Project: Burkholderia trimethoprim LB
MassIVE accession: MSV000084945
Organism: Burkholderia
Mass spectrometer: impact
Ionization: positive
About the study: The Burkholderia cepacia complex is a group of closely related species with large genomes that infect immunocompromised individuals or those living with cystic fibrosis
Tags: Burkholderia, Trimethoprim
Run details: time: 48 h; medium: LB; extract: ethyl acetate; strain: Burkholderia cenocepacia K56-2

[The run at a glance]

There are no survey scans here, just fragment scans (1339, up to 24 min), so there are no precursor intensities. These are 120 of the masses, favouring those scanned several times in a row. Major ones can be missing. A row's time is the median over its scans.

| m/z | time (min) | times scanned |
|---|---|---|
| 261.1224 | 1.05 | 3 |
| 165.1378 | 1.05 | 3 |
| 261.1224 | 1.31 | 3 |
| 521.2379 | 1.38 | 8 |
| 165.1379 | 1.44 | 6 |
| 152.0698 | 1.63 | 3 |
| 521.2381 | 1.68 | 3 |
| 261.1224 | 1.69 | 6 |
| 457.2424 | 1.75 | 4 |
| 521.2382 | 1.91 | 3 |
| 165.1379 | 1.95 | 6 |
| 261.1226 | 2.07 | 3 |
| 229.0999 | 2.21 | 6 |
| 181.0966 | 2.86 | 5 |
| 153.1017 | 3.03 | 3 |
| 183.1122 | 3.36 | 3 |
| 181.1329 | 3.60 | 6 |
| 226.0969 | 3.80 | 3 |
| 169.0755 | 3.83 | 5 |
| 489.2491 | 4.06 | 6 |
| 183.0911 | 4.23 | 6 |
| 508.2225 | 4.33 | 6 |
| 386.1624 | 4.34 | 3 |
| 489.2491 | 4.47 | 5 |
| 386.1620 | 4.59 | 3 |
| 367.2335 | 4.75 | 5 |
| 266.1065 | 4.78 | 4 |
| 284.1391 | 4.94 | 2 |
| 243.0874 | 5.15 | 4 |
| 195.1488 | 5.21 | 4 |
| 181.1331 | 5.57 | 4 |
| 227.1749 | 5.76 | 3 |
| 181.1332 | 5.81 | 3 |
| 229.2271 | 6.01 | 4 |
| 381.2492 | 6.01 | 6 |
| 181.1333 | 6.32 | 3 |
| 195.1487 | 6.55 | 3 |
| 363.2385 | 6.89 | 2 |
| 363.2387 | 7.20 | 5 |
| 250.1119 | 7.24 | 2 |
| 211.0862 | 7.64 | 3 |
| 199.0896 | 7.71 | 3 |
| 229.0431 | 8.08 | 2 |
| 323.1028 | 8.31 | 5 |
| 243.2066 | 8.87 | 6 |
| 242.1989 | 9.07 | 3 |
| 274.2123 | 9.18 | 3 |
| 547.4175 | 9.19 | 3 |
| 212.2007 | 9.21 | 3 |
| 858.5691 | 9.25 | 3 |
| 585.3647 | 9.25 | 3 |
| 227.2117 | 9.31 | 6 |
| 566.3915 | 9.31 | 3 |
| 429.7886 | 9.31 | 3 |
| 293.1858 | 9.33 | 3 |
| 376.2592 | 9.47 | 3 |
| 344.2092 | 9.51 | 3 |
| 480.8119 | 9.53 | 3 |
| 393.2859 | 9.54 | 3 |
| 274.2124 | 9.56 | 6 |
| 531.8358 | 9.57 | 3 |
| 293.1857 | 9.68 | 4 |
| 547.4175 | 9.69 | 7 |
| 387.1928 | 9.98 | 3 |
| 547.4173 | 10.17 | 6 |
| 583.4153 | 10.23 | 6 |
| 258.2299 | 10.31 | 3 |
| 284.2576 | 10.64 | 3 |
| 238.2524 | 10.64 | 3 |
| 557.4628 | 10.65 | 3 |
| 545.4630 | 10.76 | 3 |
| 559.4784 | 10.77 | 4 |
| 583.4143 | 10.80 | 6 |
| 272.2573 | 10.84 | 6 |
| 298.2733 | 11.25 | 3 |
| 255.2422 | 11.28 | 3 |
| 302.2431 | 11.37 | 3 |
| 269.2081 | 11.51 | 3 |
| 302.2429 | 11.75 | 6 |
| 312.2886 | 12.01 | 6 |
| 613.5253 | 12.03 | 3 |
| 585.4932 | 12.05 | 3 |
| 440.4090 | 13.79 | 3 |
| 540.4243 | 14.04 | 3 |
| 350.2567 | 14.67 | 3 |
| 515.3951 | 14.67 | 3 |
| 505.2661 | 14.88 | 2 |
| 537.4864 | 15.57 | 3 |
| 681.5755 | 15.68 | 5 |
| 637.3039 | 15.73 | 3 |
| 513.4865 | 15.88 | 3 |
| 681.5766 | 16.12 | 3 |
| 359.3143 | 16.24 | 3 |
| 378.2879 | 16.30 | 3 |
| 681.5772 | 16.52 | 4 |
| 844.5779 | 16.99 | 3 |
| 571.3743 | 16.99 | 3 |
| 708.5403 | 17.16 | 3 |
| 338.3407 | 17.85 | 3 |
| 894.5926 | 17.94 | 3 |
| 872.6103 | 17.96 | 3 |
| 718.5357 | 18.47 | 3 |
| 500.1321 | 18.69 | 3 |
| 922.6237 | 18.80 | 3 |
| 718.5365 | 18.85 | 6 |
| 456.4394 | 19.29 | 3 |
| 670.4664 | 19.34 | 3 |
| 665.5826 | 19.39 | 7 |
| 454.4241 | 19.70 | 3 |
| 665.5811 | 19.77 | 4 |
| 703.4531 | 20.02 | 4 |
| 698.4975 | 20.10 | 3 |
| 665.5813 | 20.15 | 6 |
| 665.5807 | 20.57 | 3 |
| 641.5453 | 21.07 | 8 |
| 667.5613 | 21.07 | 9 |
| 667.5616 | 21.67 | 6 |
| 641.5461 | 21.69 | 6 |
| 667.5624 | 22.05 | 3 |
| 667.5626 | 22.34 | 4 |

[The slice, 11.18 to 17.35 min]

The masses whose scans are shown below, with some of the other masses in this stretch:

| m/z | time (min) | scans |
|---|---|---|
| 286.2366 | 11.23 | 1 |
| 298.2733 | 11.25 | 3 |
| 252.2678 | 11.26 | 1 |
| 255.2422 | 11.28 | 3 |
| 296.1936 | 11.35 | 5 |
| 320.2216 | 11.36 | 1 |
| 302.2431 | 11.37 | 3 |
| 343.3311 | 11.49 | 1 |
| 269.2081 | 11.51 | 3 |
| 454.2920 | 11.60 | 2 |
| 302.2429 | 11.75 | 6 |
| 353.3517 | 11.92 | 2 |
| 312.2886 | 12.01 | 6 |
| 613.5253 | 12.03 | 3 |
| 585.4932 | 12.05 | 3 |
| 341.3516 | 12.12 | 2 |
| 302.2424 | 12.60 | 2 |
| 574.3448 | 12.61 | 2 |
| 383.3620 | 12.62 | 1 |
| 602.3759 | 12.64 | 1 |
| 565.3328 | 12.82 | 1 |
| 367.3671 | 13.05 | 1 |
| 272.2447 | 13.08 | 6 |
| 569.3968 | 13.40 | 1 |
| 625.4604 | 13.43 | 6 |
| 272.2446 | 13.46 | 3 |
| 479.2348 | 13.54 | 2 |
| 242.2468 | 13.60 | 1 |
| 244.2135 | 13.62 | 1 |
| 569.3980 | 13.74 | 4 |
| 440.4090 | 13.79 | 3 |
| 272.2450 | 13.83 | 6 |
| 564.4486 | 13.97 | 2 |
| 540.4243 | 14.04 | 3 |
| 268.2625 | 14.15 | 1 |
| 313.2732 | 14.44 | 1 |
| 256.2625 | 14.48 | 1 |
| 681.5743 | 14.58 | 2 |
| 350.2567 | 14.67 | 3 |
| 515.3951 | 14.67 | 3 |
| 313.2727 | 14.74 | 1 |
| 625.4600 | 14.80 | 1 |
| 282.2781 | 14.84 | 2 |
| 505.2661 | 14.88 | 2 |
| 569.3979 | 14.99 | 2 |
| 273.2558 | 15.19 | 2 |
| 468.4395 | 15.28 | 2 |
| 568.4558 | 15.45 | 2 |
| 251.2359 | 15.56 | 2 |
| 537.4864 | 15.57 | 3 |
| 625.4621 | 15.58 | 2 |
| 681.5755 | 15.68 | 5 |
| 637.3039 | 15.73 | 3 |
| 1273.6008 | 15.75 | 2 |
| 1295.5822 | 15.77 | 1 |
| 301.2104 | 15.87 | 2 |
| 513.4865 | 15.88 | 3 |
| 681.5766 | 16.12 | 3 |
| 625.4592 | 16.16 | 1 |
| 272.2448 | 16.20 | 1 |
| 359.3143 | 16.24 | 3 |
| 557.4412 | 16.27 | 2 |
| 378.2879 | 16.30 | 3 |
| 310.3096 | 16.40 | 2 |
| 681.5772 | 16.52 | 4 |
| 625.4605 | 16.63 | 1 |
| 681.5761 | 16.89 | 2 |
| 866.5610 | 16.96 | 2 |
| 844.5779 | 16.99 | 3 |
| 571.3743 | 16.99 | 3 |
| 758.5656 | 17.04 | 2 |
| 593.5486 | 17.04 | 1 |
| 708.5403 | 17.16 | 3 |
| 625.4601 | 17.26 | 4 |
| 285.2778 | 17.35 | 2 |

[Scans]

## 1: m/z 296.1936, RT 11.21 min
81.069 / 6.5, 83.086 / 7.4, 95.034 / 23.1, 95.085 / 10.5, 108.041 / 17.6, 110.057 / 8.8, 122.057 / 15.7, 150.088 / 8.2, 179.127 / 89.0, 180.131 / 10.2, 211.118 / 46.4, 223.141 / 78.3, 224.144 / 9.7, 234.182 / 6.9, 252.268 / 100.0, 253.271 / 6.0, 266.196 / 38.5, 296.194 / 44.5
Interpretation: Fragments with one fitting formula: 95.085 C7H11+, 83.086 C6H11+, 81.069 C6H9+.

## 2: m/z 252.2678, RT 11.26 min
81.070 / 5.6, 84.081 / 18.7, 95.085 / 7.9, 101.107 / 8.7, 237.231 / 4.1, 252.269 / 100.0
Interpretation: Assigned ions: 95.085 C7H11+, 84.081 C5H10N+, 81.070 C6H9+. Composition C17H34N+; not identified further.

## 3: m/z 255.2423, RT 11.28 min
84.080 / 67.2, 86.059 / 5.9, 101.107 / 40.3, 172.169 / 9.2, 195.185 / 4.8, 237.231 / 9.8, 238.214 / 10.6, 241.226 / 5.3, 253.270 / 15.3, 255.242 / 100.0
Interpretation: Composition C15H31N2O+; not identified further.

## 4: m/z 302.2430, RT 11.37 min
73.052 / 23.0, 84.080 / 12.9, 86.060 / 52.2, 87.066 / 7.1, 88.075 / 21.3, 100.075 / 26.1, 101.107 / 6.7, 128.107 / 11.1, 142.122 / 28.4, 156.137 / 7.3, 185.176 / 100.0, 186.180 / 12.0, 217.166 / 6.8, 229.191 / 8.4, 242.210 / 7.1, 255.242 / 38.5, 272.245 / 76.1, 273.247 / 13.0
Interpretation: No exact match. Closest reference: Fragin, CCCCCCCC(=O)NCC(C(C)C)[N+]([O-])=NO ([M+H]+ 274.2125), shifted by +28.0313 (+C2H4). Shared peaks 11, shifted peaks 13. That gives C15H31N3O3 ([M+H]+). Most simply C2H4 more (chain two carbons longer, or two methyls), position undetermined.

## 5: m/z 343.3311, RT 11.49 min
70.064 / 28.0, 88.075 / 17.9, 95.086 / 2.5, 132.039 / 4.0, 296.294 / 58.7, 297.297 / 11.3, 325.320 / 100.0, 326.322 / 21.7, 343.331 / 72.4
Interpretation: Assigned product ions: 325.320 C20H41N2O+, 296.294 C19H38NO+, 88.075 C4H10NO+, 70.064 C4H8N+. Likely formula C20H42N2O2 ([M+H]+, ion C20H43N2O2+).

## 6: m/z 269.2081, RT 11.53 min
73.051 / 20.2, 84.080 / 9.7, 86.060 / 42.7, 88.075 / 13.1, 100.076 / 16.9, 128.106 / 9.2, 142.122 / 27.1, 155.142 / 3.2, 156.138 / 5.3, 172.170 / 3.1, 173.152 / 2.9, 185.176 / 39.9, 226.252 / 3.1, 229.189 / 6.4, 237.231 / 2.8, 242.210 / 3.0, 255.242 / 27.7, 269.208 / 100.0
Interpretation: No confident match or formula.

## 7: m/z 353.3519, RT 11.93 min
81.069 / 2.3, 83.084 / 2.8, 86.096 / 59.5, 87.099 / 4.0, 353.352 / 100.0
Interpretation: Peaks explained: 86.096 C5H12N+, 83.084 C6H11+. Likely formula C22H44N2O ([M+H]+, ion C22H45N2O+).

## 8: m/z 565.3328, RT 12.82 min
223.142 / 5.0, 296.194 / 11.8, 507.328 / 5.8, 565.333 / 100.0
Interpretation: Ion formula probably C29H50NaO9+. This scan alone may not settle the call.
Possible structures for C29H50O9 [M+Na]+ (probability):
  CCCCCCCCCc1ccc(OCCOCCOCCOCCOCCOCCOCC(=O)O)cc1: 0.19
  CCC(C)CCC(CC)c1ccc(OCCOCCOCCOCCOCCOCCOCC(=O)O)cc1: 0.03
  other: 0.78

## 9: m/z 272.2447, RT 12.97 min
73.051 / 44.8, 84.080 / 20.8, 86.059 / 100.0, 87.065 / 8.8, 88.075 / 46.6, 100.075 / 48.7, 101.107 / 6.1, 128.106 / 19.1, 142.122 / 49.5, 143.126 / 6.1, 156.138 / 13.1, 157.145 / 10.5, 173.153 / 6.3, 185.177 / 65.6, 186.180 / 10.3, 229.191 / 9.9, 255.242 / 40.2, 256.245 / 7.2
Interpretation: Fragments with one fitting formula: 101.107 C5H13N2+.

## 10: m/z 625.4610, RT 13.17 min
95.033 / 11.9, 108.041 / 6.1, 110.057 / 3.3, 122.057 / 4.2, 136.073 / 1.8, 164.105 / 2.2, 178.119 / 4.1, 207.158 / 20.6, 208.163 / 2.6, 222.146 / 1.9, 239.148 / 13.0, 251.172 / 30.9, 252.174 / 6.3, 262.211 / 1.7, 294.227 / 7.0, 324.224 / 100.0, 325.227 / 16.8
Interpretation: Ion formula probably C30H62N6NaO6+.

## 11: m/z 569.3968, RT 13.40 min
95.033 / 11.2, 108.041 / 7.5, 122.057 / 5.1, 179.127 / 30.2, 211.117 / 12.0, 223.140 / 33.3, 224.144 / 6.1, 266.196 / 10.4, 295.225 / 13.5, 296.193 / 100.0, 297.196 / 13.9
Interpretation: Ion formula probably C26H54N6NaO6+.

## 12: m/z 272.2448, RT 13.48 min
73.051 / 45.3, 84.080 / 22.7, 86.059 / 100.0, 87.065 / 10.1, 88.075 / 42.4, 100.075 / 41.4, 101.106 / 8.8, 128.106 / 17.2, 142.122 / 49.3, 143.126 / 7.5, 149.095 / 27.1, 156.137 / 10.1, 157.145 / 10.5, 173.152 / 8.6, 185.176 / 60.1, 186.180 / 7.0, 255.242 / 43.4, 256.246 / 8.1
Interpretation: Fragments with one fitting formula: 101.106 C5H13N2+.

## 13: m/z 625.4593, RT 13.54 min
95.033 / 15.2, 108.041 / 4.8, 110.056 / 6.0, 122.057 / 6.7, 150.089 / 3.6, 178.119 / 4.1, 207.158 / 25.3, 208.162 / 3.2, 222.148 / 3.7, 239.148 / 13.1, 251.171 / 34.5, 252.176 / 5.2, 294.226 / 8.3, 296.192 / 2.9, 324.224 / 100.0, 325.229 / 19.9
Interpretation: Ion formula probably C30H62N6NaO6+.

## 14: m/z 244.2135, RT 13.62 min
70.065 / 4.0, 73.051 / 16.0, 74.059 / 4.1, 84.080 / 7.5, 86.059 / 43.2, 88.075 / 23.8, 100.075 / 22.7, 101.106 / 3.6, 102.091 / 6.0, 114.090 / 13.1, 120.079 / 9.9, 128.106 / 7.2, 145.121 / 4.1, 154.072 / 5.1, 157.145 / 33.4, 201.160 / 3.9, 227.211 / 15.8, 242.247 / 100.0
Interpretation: Not annotated.

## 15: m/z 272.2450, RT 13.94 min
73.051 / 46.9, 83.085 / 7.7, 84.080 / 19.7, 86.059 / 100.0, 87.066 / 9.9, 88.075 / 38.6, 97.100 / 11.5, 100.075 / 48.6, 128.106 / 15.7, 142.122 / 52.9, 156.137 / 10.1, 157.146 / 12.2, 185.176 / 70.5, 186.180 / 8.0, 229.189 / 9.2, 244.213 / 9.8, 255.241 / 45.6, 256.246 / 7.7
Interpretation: No confident match or formula.

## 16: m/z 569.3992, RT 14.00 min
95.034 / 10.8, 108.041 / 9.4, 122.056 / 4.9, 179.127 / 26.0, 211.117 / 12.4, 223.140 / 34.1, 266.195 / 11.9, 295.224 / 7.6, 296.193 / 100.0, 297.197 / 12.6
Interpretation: Ion formula probably C26H54N6NaO6+.

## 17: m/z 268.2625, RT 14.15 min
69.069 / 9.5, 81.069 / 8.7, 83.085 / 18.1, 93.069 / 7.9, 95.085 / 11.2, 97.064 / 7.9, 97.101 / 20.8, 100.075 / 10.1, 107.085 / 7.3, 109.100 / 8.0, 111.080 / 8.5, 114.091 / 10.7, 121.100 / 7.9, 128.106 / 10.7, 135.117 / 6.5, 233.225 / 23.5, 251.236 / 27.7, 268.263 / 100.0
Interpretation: Fragment formulas: 251.236 C17H31O+, 233.225 C17H29+, 128.106 C7H14NO+, 97.101 C7H13+, 95.085 C7H11+, 83.085 C6H11+. A weak lead: FA 17:1 amide, C17H33NO, [M+H]+.

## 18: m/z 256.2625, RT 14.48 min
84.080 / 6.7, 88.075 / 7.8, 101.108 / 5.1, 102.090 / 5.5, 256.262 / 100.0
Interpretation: Assigned ions: 88.075 C4H10NO+, 84.080 C5H10N+. Likely formula C16H33NO ([M+H]+, ion C16H34NO+).
Possible structures for C16H33NO [M+H]+ (probability):
  Palmitamide, CCCCCCCCCCCCCCCC(N)=O: 0.27
  other: 0.73

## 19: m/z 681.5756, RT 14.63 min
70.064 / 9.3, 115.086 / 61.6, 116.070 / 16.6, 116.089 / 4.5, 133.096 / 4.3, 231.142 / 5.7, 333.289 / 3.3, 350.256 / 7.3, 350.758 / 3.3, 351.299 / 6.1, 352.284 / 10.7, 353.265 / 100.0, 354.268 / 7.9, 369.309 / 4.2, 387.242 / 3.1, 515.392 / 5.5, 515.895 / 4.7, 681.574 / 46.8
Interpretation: [M+H]+ of C40H76N2O6; a weak lead is CCCCCCCCCCCCCC(CC(=O)NC(CCCN)C(=O)O)OC(=O)C(O)CCCCCCCCC1CC1CCCCCC or something close to it.
Possible structures for C40H76N2O6 [M+H]+ (probability):
  CCCCCCCCCCCCCC(CC(=O)NC(CCCN)C(=O)O)OC(=O)C(O)CCCCCCCCC1CC1CCCCCC: 0.32
  CCCCCCCCCCCCCC(CC(=O)NC(CCCN)C(=O)O)OC(=O)CC(O)CCCCCCCC1CC1CCCCCC: 0.32
  other: 0.36

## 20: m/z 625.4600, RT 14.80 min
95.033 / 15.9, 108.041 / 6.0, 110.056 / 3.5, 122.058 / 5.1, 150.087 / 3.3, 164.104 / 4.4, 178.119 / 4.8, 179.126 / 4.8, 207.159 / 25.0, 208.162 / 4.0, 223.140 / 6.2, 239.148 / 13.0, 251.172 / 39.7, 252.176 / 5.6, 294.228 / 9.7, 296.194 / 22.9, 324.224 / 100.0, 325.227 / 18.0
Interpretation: Ion formula probably C30H62N6NaO6+.

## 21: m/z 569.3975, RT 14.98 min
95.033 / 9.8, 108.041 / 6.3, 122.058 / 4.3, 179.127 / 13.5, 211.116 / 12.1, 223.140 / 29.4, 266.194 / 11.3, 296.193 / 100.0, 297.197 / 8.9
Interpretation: Ion formula probably C26H54N6NaO6+.

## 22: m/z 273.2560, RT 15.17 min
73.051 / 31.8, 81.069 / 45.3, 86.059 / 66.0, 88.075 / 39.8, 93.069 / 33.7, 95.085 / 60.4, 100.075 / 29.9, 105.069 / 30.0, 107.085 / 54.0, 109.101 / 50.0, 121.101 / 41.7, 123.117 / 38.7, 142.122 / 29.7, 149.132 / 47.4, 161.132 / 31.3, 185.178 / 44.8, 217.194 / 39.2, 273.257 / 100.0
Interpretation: Mass differences fit C4H8 to 217.194. Fragments with one fitting formula: 149.132 C11H17+, 109.101 C8H13+, 107.085 C8H11+, 95.085 C7H11+, 81.069 C6H9+.

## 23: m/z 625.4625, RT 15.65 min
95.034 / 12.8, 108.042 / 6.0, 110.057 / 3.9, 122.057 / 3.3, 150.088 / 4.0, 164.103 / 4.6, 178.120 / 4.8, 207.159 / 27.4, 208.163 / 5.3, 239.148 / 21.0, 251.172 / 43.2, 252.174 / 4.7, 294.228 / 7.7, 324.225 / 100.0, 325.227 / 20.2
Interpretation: Fragments: 251.172 C12H24N2NaO2+, 95.034 C2H7O4+. Ion formula probably C30H62N6NaO6+.

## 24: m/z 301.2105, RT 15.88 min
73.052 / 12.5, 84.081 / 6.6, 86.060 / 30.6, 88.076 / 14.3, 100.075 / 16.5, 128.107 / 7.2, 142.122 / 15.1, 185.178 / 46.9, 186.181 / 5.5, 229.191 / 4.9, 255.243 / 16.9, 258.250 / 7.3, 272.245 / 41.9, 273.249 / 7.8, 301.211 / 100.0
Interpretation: Fragments with one fitting formula: 142.122 C8H16NO+, 128.107 C7H14NO+, 88.076 C4H10NO+, 86.060 C4H8NO+, 84.081 C5H10N+.

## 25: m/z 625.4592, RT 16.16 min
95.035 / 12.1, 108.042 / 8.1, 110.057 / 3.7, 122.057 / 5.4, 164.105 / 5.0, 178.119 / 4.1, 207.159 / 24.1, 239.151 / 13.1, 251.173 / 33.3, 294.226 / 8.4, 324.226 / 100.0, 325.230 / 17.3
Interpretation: Ion formula probably C30H62N6NaO6+.

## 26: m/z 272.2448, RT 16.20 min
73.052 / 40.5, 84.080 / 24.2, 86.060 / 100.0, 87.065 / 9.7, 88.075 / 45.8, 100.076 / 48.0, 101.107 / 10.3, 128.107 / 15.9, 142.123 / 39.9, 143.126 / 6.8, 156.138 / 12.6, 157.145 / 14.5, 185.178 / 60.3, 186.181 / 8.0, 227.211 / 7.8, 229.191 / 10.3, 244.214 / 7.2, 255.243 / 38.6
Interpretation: Fragments with one fitting formula: 101.107 C5H13N2+.

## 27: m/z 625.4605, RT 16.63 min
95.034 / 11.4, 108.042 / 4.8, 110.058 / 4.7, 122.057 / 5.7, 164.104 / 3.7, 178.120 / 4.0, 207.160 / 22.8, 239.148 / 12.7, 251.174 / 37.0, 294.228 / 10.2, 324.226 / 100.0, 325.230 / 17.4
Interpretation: Ion formula probably C30H62N6NaO6+.

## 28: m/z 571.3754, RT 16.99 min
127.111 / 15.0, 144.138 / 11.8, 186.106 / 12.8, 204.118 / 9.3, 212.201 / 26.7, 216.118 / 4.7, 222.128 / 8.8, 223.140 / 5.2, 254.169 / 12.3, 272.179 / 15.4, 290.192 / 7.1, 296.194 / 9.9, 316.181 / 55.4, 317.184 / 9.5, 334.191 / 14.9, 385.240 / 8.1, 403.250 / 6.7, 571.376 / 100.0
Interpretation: Fragments with one fitting formula: 144.138 C8H18NO+, 127.111 C8H15O+.

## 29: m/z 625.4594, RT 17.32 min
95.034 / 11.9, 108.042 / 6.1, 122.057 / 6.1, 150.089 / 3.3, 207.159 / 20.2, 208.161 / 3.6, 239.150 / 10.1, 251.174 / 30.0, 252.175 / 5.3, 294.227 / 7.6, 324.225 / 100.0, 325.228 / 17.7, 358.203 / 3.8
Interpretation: Ion formula probably C30H62N6NaO6+.

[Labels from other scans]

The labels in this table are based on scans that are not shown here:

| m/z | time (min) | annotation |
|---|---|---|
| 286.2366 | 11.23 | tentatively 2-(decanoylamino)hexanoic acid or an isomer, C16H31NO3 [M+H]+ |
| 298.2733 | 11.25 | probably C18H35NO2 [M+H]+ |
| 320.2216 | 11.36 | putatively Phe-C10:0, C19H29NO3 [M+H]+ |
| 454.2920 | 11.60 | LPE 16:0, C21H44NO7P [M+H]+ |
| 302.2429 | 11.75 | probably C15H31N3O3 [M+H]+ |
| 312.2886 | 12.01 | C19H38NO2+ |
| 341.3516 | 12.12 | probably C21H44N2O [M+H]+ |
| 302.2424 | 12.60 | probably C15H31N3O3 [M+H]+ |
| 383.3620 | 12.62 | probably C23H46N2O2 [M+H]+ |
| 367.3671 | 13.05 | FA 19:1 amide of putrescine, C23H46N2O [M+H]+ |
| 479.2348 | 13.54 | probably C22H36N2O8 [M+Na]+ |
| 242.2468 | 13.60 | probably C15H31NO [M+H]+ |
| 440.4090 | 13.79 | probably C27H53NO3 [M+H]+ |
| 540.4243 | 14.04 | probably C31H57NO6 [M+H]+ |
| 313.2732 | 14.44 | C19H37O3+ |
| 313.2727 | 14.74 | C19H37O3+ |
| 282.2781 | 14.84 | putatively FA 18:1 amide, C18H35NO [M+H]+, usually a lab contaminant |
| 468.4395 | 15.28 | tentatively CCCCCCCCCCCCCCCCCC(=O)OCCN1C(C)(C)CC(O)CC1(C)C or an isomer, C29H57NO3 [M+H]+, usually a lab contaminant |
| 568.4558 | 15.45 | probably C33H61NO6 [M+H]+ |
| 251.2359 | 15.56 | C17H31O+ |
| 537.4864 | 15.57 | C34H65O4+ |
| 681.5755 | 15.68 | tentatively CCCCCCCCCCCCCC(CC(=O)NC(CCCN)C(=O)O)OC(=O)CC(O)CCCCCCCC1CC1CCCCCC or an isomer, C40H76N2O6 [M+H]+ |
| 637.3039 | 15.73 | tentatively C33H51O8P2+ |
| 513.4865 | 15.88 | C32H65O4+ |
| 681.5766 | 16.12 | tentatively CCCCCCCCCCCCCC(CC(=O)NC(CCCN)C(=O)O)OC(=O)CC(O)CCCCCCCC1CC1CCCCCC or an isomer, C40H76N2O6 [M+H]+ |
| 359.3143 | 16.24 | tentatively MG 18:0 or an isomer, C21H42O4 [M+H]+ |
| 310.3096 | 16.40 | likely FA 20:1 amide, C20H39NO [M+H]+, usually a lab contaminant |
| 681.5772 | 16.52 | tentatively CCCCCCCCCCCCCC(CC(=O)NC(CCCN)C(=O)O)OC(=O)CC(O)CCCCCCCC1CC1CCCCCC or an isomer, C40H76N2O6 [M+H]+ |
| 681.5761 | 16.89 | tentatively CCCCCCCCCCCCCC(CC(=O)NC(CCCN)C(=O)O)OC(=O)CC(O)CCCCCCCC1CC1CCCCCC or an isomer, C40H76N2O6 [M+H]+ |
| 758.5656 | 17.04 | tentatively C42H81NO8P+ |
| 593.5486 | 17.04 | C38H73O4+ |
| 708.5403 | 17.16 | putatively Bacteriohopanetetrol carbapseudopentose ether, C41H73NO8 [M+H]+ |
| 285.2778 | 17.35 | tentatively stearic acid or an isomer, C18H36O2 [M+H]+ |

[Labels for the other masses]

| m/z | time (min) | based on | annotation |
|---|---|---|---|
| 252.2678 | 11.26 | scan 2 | C17H34N+ |
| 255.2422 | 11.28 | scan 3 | C15H31N2O+ |
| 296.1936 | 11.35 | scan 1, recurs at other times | unknown (perhaps background, or a peak's tail) |
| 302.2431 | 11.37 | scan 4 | probably C15H31N3O3 [M+H]+ |
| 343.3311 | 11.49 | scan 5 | probably C20H42N2O2 [M+H]+ |
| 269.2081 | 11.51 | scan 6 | unknown |
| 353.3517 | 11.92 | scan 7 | probably C22H44N2O [M+H]+ |
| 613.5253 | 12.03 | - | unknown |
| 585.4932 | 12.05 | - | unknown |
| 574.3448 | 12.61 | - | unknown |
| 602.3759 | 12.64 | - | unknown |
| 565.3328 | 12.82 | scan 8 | tentatively C29H50NaO9+ |
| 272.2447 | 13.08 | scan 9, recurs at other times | unknown (perhaps background, or a peak's tail) |
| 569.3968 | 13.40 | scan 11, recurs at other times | tentatively C26H54N6NaO6+ (perhaps background, or a peak's tail) |
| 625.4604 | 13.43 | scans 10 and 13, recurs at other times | tentatively C30H62N6NaO6+ (perhaps background, or a peak's tail) |
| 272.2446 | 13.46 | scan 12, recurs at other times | unknown (perhaps background, or a peak's tail) |
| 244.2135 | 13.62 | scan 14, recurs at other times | unknown (perhaps background, or a peak's tail) |
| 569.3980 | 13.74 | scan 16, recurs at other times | tentatively C26H54N6NaO6+ (perhaps background, or a peak's tail) |
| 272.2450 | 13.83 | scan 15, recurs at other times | unknown (perhaps background, or a peak's tail) |
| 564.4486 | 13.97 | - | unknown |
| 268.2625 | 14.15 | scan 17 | tentatively FA 17:1 amide, C17H33NO [M+H]+, usually a lab contaminant |
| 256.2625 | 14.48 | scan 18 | probably C16H33NO [M+H]+ |
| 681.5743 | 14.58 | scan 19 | tentatively CCCCCCCCCCCCCC(CC(=O)NC(CCCN)C(=O)O)OC(=O)C(O)CCCCCCCCC1CC1CCCCCC or an isomer, C40H76N2O6 [M+H]+ |
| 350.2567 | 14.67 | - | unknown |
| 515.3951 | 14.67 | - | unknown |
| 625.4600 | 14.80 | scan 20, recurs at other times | tentatively C30H62N6NaO6+ (perhaps background, or a peak's tail) |
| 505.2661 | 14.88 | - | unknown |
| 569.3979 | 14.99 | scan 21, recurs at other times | tentatively C26H54N6NaO6+ (perhaps background, or a peak's tail) |
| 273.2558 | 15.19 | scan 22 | unknown |
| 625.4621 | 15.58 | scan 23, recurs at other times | tentatively C30H62N6NaO6+ (perhaps background, or a peak's tail) |
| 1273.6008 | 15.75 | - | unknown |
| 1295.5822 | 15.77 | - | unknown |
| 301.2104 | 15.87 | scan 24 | unknown |
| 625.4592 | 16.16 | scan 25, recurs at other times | tentatively C30H62N6NaO6+ (perhaps background, or a peak's tail) |
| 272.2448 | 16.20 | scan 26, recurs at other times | unknown (perhaps background, or a peak's tail) |
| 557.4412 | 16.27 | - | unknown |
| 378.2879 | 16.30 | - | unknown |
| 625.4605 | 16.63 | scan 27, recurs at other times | tentatively C30H62N6NaO6+ (perhaps background, or a peak's tail) |
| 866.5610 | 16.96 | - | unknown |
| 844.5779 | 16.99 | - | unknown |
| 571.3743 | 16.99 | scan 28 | unknown |
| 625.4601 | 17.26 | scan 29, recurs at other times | tentatively C30H62N6NaO6+ (perhaps background, or a peak's tail) |